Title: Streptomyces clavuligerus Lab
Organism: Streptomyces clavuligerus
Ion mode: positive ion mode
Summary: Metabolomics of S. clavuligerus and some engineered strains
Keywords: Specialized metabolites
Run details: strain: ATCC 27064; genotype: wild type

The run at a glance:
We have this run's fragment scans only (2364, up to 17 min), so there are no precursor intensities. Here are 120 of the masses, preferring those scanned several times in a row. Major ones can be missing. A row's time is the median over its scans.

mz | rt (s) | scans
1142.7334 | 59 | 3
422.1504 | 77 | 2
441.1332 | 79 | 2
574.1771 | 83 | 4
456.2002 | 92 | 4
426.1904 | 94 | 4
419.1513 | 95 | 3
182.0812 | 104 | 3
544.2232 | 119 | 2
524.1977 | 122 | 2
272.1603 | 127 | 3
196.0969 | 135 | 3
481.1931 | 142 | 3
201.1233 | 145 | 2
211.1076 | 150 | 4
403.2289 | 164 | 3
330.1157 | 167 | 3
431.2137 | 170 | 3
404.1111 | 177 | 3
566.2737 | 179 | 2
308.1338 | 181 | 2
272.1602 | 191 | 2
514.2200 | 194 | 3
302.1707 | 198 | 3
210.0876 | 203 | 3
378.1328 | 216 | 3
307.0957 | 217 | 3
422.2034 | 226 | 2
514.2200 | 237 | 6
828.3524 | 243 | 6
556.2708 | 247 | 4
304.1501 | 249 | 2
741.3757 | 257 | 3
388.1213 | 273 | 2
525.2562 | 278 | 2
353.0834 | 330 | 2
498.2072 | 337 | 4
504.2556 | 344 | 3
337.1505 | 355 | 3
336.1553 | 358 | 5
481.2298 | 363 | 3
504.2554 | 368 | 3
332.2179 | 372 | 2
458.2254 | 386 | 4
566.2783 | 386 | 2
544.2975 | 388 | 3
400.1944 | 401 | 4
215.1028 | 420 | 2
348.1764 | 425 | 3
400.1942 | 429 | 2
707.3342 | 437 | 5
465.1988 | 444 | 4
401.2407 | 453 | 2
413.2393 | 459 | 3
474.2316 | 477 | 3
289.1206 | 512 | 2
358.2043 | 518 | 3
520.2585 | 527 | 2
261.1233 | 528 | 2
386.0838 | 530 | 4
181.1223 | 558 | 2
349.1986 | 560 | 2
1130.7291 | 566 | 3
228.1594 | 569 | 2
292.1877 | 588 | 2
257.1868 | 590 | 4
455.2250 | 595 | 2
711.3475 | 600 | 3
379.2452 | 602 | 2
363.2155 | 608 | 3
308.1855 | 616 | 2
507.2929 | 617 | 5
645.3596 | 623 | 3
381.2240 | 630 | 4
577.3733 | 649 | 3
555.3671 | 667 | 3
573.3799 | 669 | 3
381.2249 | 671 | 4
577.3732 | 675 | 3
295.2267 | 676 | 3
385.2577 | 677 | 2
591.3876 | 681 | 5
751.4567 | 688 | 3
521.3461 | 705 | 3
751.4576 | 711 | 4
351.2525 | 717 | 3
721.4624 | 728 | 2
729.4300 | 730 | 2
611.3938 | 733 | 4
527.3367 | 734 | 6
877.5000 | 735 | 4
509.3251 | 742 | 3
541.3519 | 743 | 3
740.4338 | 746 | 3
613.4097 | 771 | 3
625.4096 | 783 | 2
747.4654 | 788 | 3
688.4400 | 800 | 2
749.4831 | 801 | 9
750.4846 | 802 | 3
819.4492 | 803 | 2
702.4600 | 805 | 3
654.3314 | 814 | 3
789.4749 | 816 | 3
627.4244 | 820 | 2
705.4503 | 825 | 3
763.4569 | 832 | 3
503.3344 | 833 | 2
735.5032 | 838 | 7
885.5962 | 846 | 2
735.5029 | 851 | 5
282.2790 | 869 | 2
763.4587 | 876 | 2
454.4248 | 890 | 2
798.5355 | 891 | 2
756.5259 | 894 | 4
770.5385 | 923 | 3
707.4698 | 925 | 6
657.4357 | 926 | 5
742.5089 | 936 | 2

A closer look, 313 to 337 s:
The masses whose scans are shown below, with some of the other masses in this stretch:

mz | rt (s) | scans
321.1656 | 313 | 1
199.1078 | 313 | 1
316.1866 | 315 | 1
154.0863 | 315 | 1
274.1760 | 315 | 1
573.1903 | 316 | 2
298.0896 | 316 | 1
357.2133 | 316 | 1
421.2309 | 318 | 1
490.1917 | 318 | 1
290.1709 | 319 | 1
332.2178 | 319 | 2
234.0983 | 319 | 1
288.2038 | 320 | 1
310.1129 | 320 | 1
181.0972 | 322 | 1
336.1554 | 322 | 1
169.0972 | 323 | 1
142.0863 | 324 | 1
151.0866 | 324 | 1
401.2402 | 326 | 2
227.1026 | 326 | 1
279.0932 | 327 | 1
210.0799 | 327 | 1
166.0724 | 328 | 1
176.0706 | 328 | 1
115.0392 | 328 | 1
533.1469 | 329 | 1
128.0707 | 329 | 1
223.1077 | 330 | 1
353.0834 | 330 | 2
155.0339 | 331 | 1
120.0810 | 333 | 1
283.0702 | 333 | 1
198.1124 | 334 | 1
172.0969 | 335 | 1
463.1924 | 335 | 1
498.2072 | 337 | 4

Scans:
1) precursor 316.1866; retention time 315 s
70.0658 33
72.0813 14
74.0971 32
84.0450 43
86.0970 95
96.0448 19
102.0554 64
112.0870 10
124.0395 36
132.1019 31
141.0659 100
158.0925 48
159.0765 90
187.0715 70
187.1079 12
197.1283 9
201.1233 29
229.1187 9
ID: Ion formula probably C14H26N3O5+.
Assigned peaks: 70.0658 C4H8N+; 72.0813 C4H10N+; 74.0971 C4H12N+; 84.0450 C4H6NO+; 86.0970 C5H12N+; 96.0448 C5H6NO+; 102.0554 C4H8NO2+; 112.0870 C5H10N3+; 124.0395 C6H6NO2+; 132.1019 C6H14NO2+; 141.0659 C6H9N2O2+; 158.0925 C6H12N3O2+; 159.0765 C6H11N2O3+; 187.0715 C7H11N2O4+; 187.1079 C8H15N2O3+; 197.1283 C10H17N2O2+; 201.1233 C9H17N2O3+; 229.1187 C10H17N2O4+ loss of C4H9NO

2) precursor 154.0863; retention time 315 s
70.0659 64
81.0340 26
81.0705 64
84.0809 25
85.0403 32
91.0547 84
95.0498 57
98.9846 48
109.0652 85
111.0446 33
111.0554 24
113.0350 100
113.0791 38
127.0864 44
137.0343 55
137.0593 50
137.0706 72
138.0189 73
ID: The ion is C8H12NO2+. Some main peaks are unassigned, so the spectrum may be mixed.

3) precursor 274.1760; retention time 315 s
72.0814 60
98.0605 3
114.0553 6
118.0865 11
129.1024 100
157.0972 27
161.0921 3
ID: C12H24N3O4+; most likely C12H23N3O4 as [M+H]+. No structure assigned.
Assigned peaks: 72.0814 C4H10N+; 114.0553 C5H8NO2+; 118.0865 C5H12NO2+; 129.1024 C6H13N2O+; 157.0972 C7H13N2O2+
Chance of each structure for C12H23N3O4 [M+H]+: 45% Gly-Val-Val, CC(C)C(NC(=O)C(NC(=O)CN)C(C)C)C(=O)O; 5% Val-Gly-Val, CC(C)C(N)C(=O)NCC(=O)NC(C(=O)O)C(C)C; 50% something else

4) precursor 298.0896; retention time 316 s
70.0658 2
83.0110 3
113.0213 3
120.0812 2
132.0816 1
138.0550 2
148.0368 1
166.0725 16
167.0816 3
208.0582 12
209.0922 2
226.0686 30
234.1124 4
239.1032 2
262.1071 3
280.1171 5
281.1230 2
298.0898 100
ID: C11H17NNaO7+; most likely C11H17NO7 as [M+Na]+. No structure assigned.
Assigned peaks: 70.0658 C4H8N+; 83.0110 C2H4NaO2+; 113.0213 C3H6NaO3+; 120.0812 C8H10N+; 132.0816 C9H10N+; 138.0550 C7H8NO2+; 208.0582 C8H11NNaO4+ loss of C3H6O3; 226.0686 C8H13NNaO5+ loss of C3H4O2; 298.0898 C11H17NNaO7+ (precursor)
Chance of each structure for C11H17NO7 [M+Na]+: 29% CC(O)=NC1C2OCC(O2)C(O)C1OC(C)C(=O)O; 7% CC(=O)NC1C2COC(O2)C(O)C1OC(C)C(=O)O; 4% C=CC(=O)N(C(C)=O)C1C(O)OC(CO)C(O)C1O; 60% something else

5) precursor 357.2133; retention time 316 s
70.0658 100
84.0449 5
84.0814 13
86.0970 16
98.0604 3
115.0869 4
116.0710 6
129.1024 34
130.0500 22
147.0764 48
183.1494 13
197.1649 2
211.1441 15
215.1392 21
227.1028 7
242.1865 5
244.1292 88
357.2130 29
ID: C16H29N4O5+; most likely C16H28N4O5 as [M+H]+. No structure assigned.
Assigned peaks: 70.0658 C4H8N+; 84.0449 C4H6NO+; 84.0814 C5H10N+; 86.0970 C5H12N+; 116.0710 C5H10NO2+; 129.1024 C6H13N2O+; 130.0500 C5H8NO3+; 147.0764 C5H11N2O3+; 183.1494 C10H19N2O+; 211.1441 C11H19N2O2+; 215.1392 C10H19N2O3+; 227.1028 C10H15N2O4+; 242.1865 C12H24N3O2+; 244.1292 C10H18N3O4+; 357.2130 C16H29N4O5+ (precursor)
Chance of each structure for C16H28N4O5 [M+H]+: 24% Leu-Pro-Gln, CC(C)CC(N)C(=O)N1CCCC1C(=O)NC(CCC(N)=O)C(=O)O; 15% Ile-Pro-Gln, CCC(C)C(N)C(=O)N1CCCC1C(=O)NC(CCC(N)=O)C(=O)O; 61% something else

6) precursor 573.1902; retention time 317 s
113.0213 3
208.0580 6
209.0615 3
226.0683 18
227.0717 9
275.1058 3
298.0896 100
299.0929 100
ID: Appears at about the same time as scan 4, and the two masses fit one molecule, C11H17NO7, as [M+Na]+ there and [2M+Na]+ here. So this ion is probably C22H34N2NaO14+.
Assigned peaks: 208.0580 C8H11NNaO4+; 226.0683 C8H13NNaO5+; 298.0896 C11H17NNaO7+

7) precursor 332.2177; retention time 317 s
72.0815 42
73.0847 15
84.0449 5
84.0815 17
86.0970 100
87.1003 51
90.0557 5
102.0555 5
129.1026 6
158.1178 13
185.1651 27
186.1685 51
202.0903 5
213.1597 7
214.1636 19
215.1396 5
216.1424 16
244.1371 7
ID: C15H30N3O5+; most likely C15H29N3O5 as [M+H]+. No structure assigned.
Assigned peaks: 72.0815 C4H10N+; 84.0449 C4H6NO+; 84.0815 C5H10N+; 86.0970 C5H12N+; 90.0557 C3H8NO2+; 102.0555 C4H8NO2+; 129.1026 C6H13N2O+; 158.1178 C8H16NO2+; 185.1651 C10H21N2O+; 213.1597 C11H21N2O2+; 215.1396 C10H19N2O3+

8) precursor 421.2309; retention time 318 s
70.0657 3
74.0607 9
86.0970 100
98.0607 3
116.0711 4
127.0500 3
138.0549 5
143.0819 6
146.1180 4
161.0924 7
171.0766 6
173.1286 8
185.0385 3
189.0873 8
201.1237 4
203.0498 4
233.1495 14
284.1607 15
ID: Low-mass fragments fit 173.1286 C8H17N2O2+, 171.0766 C7H11N2O3+, 161.0924 C6H13N2O3+, 143.0819 C6H11N2O2+.

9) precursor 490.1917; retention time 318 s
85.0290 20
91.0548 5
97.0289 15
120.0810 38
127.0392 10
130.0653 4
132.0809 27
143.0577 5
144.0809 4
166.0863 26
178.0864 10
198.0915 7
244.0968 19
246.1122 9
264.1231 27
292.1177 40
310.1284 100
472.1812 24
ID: The ion is C21H32NO12+.
Assigned peaks: 85.0290 C4H5O2+; 91.0548 C7H7+; 97.0289 C5H5O2+; 120.0810 C8H10N+; 127.0392 C6H7O3+; 130.0653 C9H8N+; 132.0809 C9H10N+; 166.0863 C9H12NO2+; 178.0864 C10H12NO2+; 198.0915 C13H12NO+; 244.0968 C14H14NO3+; 246.1122 C14H16NO3+; 264.1231 C14H18NO4+; 292.1177 C15H18NO5+; 310.1284 C15H20NO6+; 472.1812 C21H30NO11+ loss of H2O

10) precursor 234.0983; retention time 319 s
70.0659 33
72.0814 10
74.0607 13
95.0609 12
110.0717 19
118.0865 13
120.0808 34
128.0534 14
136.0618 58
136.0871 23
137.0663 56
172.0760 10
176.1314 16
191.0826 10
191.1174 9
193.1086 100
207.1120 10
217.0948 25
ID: Low-mass fragments fit 136.0871 C7H10N3+, 136.0618 C5H6N5+, 118.0865 C5H12NO2+, 110.0717 C5H8N3+, 95.0609 C5H7N2+.

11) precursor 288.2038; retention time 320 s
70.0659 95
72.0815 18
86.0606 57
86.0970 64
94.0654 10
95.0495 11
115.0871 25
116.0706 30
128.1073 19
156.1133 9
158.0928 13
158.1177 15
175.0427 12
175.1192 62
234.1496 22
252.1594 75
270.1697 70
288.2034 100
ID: Ion formula probably C12H26N5O3+.
Assigned peaks: 70.0659 C4H8N+; 72.0815 C4H10N+; 86.0606 C4H8NO+; 86.0970 C5H12N+; 94.0654 C6H8N+; 95.0495 C6H7O+; 115.0871 C5H11N2O+; 116.0706 C5H10NO2+; 128.1073 C7H14NO+; 156.1133 C7H14N3O+; 158.0928 C6H12N3O2+; 158.1177 C8H16NO2+; 175.1192 C6H15N4O2+; 270.1697 C12H22N4O3+•; 288.2034 C12H26N5O3+ (precursor)

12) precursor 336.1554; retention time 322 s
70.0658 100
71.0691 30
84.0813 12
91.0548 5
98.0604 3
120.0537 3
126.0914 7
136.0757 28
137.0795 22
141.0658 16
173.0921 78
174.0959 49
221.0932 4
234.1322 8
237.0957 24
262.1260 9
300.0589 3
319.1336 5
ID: [M+H]+ of C16H21N3O5; a weak lead is Tyr-Pro-Gly, NC(Cc1ccc(O)cc1)C(=O)N1CCCC1C(=O)NCC(=O)O or something close to it.
Assigned peaks: 70.0658 C4H8N+; 84.0813 C5H10N+; 91.0548 C7H7+; 126.0914 C7H12NO+; 136.0757 C8H10NO+; 141.0658 C6H9N2O2+; 173.0921 C7H13N2O3+

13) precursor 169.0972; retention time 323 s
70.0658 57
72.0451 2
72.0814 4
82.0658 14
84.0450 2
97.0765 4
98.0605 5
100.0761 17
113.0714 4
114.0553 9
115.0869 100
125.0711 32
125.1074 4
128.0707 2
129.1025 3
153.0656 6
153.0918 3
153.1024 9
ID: The ion is C8H13N2O2+.
Assigned peaks: 70.0658 C4H8N+ loss of C4H5NO2; 72.0814 C4H10N+ loss of C4H3NO2; 82.0658 C5H8N+ loss of C3H5NO2; 97.0765 C5H9N2+ loss of C3H4O2; 98.0605 C5H8NO+ loss of C3H5NO; 100.0761 C5H10NO+ loss of C3H3NO; 113.0714 C5H9N2O+ loss of C3H4O; 114.0553 C5H8NO2+ loss of C3H5N; 115.0869 C5H11N2O+ loss of C3H2O; 125.0711 C6H9N2O+ loss of C2H4O; 153.0656 C7H9N2O2+ loss of CH4

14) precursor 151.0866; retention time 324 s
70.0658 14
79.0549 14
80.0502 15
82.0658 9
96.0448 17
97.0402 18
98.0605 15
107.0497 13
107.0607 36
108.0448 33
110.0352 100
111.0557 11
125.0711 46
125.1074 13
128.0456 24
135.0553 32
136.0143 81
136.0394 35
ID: Ion formula probably C8H11N2O+.
Assigned peaks: 70.0658 C4H8N+ loss of C4H3NO; 79.0549 C6H7+ loss of C2H4N2O; 80.0502 C5H6N+ loss of C3H5NO; 82.0658 C5H8N+ loss of C3H3NO; 96.0448 C5H6NO+ loss of C3H5N; 97.0402 C4H5N2O+ loss of C4H6; 98.0605 C5H8NO+ loss of C3H3N; 107.0497 C7H7O+ loss of CH4N2; 107.0607 C6H7N2+ loss of C2H4O; 108.0448 C6H6NO+ loss of C2H5N; 111.0557 C5H7N2O+ loss of C3H4; 125.0711 C6H9N2O+ loss of C2H2; 135.0553 C7H7N2O+ loss of CH4

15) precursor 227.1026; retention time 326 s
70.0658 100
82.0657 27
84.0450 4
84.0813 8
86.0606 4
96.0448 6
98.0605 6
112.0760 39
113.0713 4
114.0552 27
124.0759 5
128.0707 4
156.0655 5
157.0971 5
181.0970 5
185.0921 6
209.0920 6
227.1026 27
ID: The ion is C10H15N2O4+.
Assigned peaks: 70.0658 C4H8N+; 82.0657 C5H8N+; 84.0813 C5H10N+; 96.0448 C5H6NO+; 98.0605 C5H8NO+; 112.0760 C6H10NO+; 114.0552 C5H8NO2+; 124.0759 C7H10NO+; 128.0707 C6H10NO2+ loss of C4H5NO2; 156.0655 C7H10NO3+ loss of C3H5NO; 157.0971 C7H13N2O2+ loss of C3H2O2; 181.0970 C9H13N2O2+ loss of CH2O2; 185.0921 C8H13N2O3+ loss of C2H2O; 209.0920 C10H13N2O3+ loss of H2O; 227.1026 C10H15N2O4+ (precursor)

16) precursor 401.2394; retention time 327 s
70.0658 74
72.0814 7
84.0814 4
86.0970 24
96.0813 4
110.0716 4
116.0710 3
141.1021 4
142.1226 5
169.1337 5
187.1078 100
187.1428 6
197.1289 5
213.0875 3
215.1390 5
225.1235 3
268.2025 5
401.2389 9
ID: C18H33N4O6+; most likely C18H32N4O6 as [M+H]+. No structure assigned. Class: Polypeptides.
Assigned peaks: 70.0658 C4H8N+; 72.0814 C4H10N+; 86.0970 C5H12N+; 110.0716 C5H8N3+; 142.1226 C8H16NO+; 169.1337 C9H17N2O+; 187.1078 C8H15N2O3+; 197.1289 C10H17N2O2+; 215.1390 C10H19N2O3+; 268.2025 C14H26N3O2+; 401.2389 C18H33N4O6+ (precursor)
Chance of each structure for C18H32N4O6 [M+H]+: 7% CC(C)CC(N)C(=O)NC(C(=O)N1CCCC1C(=O)NC(C)C(=O)O)C(C)O (in silico); 3% CCC(C)C(N)C(=O)NC(C(=O)N1CCCC1C(=O)NC(C)C(=O)O)C(C)O (in silico); 90% something else

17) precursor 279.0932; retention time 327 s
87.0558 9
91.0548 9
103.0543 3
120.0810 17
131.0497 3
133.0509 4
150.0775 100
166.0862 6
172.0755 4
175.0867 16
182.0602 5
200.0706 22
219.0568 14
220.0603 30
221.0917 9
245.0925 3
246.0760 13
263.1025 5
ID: Low-mass fragments fit 150.0775 C6H8N5+, 120.0810 C8H10N+, 87.0558 C3H7N2O+.

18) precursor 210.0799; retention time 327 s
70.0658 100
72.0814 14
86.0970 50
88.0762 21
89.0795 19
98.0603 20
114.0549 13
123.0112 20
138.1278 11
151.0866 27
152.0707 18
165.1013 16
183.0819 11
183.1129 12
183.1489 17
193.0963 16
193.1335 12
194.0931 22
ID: [M+H]+ of C7H15NO4S; best candidate, uncertain: 3[N-Morpholino]propane sulfonic acid, O=S(=O)(O)CCCN1CCOCC1. This spectrum alone may not be enough to confirm it.
Assigned peaks: 70.0658 C4H8N+; 72.0814 C4H10N+; 86.0970 C5H12N+; 88.0762 C4H10NO+; 98.0603 C5H8NO+; 114.0549 C5H8NO2+; 123.0112 C3H7O3S+ loss of C4H9NO
Chance of each structure for C7H15NO4S [M+H]+: 61% 3[N-Morpholino]propane sulfonic acid, O=S(=O)(O)CCCN1CCOCC1; 39% something else

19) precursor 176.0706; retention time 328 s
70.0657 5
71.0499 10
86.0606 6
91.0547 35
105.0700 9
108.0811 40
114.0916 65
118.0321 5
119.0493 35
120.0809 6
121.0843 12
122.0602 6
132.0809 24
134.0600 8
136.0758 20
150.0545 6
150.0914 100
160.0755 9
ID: Ion formula probably C10H10NO2+. Some main peaks are unassigned, so the spectrum may be mixed.

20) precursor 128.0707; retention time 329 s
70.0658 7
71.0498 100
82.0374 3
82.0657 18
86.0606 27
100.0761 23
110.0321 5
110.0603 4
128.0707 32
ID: The ion is C6H10NO2+.
Assigned peaks: 70.0658 C4H8N+ loss of C2H2O2; 71.0498 C4H7O+ loss of C2H3NO; 82.0657 C5H8N+ loss of CH2O2; 86.0606 C4H8NO+ loss of C2H2O; 100.0761 C5H10NO+ loss of CO; 128.0707 C6H10NO2+ (precursor)

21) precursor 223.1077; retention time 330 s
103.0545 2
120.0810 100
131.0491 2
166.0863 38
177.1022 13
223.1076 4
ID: [M+H]+ of Glycyl-L-phenylalanine (C11H14N2O3); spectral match. c1(CC(NC(=O)CN)C(=O)O)ccccc1.
Assigned peaks: 103.0545 C8H7+; 120.0810 C8H10N+ phenylalanine immonium; 131.0491 C9H7O+ loss of C2H8N2O2; 166.0863 C9H12NO2+ loss of C2H3NO; 177.1022 C10H13N2O+ loss of CH2O2; 223.1076 C11H15N2O3+ (precursor)

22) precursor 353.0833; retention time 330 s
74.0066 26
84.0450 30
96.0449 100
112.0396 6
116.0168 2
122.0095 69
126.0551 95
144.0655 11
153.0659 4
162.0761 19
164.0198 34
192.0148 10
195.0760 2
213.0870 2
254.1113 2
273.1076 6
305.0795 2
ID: Ion formula probably C12H21N2O6S2+.
Assigned peaks: 74.0066 C2H4NS+; 84.0450 C4H6NO+; 96.0449 C5H6NO+; 112.0396 C5H6NO2+; 126.0551 C6H8NO2+; 144.0655 C6H10NO3+; 153.0659 C7H9N2O2+; 162.0761 C6H12NO4+; 192.0148 C6H10NO2S2+; 273.1076 C11H17N2O6+ loss of CH4S2

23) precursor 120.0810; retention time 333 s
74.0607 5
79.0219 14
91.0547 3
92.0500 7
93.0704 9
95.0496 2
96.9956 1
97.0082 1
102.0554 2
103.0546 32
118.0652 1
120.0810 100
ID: The ion is C8H10N+. Possibly formed in the source.
Assigned peaks: 91.0547 C7H7+ loss of CH3N; 92.0500 C6H6N+ loss of C2H4; 93.0704 C7H9+ loss of HCN; 103.0546 C8H7+ loss of NH3; 120.0810 C8H10N+ (precursor)

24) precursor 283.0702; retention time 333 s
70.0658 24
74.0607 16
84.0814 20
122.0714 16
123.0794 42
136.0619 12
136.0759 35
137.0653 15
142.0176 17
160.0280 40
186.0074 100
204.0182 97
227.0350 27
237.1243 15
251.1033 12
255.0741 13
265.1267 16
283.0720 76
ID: Low-mass fragments fit 136.0759 C8H10NO+, 136.0619 C5H6N5+, 122.0714 C6H8N3+.

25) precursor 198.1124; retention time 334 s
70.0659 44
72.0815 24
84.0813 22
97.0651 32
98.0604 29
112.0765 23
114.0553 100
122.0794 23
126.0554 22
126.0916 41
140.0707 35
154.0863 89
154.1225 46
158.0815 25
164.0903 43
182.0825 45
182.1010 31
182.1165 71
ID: The ion is C10H16NO3+.
Assigned peaks: 70.0659 C4H8N+; 72.0815 C4H10N+; 84.0813 C5H10N+; 97.0651 C6H9O+; 98.0604 C5H8NO+; 112.0765 C6H10NO+ loss of C4H6O2; 114.0553 C5H8NO2+ loss of C5H8O; 126.0554 C6H8NO2+ loss of C4H8O; 126.0916 C7H12NO+ loss of C3H4O2; 140.0707 C7H10NO2+ loss of C3H6O; 154.0863 C8H12NO2+ loss of C2H4O; 154.1225 C9H16NO+ loss of CO2; 158.0815 C7H12NO3+ loss of C3H4

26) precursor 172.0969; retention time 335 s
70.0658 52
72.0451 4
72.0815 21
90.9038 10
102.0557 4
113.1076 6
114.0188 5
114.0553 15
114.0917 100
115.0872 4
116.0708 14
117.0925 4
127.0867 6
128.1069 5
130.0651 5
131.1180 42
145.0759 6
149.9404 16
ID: C8H14NO3+; most likely C8H13NO3 as [M+H]+. No structure assigned.
Assigned peaks: 70.0658 C4H8N+; 72.0451 C3H6NO+; 72.0815 C4H10N+; 102.0557 C4H8NO2+ loss of C4H6O; 114.0188 C4H4NO3+ loss of C4H10; 114.0553 C5H8NO2+ loss of C3H6O; 114.0917 C6H12NO+ loss of C2H2O2; 116.0708 C5H10NO2+ loss of C3H4O; 128.1069 C7H14NO+ loss of CO2

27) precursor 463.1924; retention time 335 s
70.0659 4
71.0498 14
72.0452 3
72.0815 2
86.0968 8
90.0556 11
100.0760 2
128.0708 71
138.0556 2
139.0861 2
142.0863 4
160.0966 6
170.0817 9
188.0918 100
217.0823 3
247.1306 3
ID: Ranked ion formulas (unconfirmed): C19H31N2O11+ 0.68. If C19H31N2O11+: fragments: 188.0918 C8H14NO4+, 170.0817 C8H12NO3+, 160.0966 C7H14NO3+, 128.0708 C6H10NO2+, 90.0556 C3H8NO2+, 86.0968 C5H12N+, 71.0498 C4H7O+.

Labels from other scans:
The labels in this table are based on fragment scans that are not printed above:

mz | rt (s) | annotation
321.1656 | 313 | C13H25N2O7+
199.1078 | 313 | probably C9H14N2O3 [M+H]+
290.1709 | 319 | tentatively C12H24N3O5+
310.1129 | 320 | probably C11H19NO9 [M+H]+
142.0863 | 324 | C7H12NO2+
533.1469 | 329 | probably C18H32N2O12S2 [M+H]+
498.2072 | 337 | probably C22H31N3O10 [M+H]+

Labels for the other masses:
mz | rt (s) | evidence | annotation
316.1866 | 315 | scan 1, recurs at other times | tentatively C14H26N3O5+ (perhaps background, or a peak's tail)
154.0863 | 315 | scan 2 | probably C8H12NO2+ (the spectrum may be mixed)
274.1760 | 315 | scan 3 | probably C12H23N3O4 [M+H]+
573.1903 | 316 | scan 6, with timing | probably [2M+Na]+ of the molecule that gives 298.0896 (C11H17NO7)
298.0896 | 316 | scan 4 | probably C11H17NO7 [M+Na]+
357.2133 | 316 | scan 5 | probably C16H28N4O5 [M+H]+
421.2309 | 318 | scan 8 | unknown
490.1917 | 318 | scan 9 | C21H32NO12+
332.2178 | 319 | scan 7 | probably C15H29N3O5 [M+H]+
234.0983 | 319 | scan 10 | unknown
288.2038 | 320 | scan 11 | tentatively C12H26N5O3+
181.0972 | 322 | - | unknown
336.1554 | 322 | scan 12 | tentatively Tyr-Pro-Gly or an isomer, C16H21N3O5 [M+H]+
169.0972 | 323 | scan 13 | C8H13N2O2+
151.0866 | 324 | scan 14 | tentatively C8H11N2O+
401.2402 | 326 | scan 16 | probably C18H32N4O6 [M+H]+
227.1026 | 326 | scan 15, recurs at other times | C10H15N2O4+ (perhaps background, or a peak's tail)
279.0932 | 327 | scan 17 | unknown
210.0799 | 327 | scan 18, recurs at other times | tentatively 3[N-Morpholino]propane sulfonic acid, C7H15NO4S [M+H]+, usually a lab contaminant (perhaps background, or a peak's tail)
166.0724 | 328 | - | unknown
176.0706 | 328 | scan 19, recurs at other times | tentatively C10H10NO2+ (the spectrum may be mixed) (perhaps background, or a peak's tail)
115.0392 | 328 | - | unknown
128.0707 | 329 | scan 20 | C6H10NO2+
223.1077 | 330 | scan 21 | putatively Glycyl-L-phenylalanine, C11H14N2O3 [M+H]+
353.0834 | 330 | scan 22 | tentatively C12H21N2O6S2+
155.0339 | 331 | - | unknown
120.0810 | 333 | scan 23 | C8H10N+
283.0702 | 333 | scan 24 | unknown
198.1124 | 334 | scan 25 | C10H16NO3+
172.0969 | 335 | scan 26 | probably C8H13NO3 [M+H]+
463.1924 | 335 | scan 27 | unknown

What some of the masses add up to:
- At 316 s, 2 masses probably come from one molecule, C11H17NO7: 298.0896 [M+Na]+ and 573.1903 [2M+Na]+.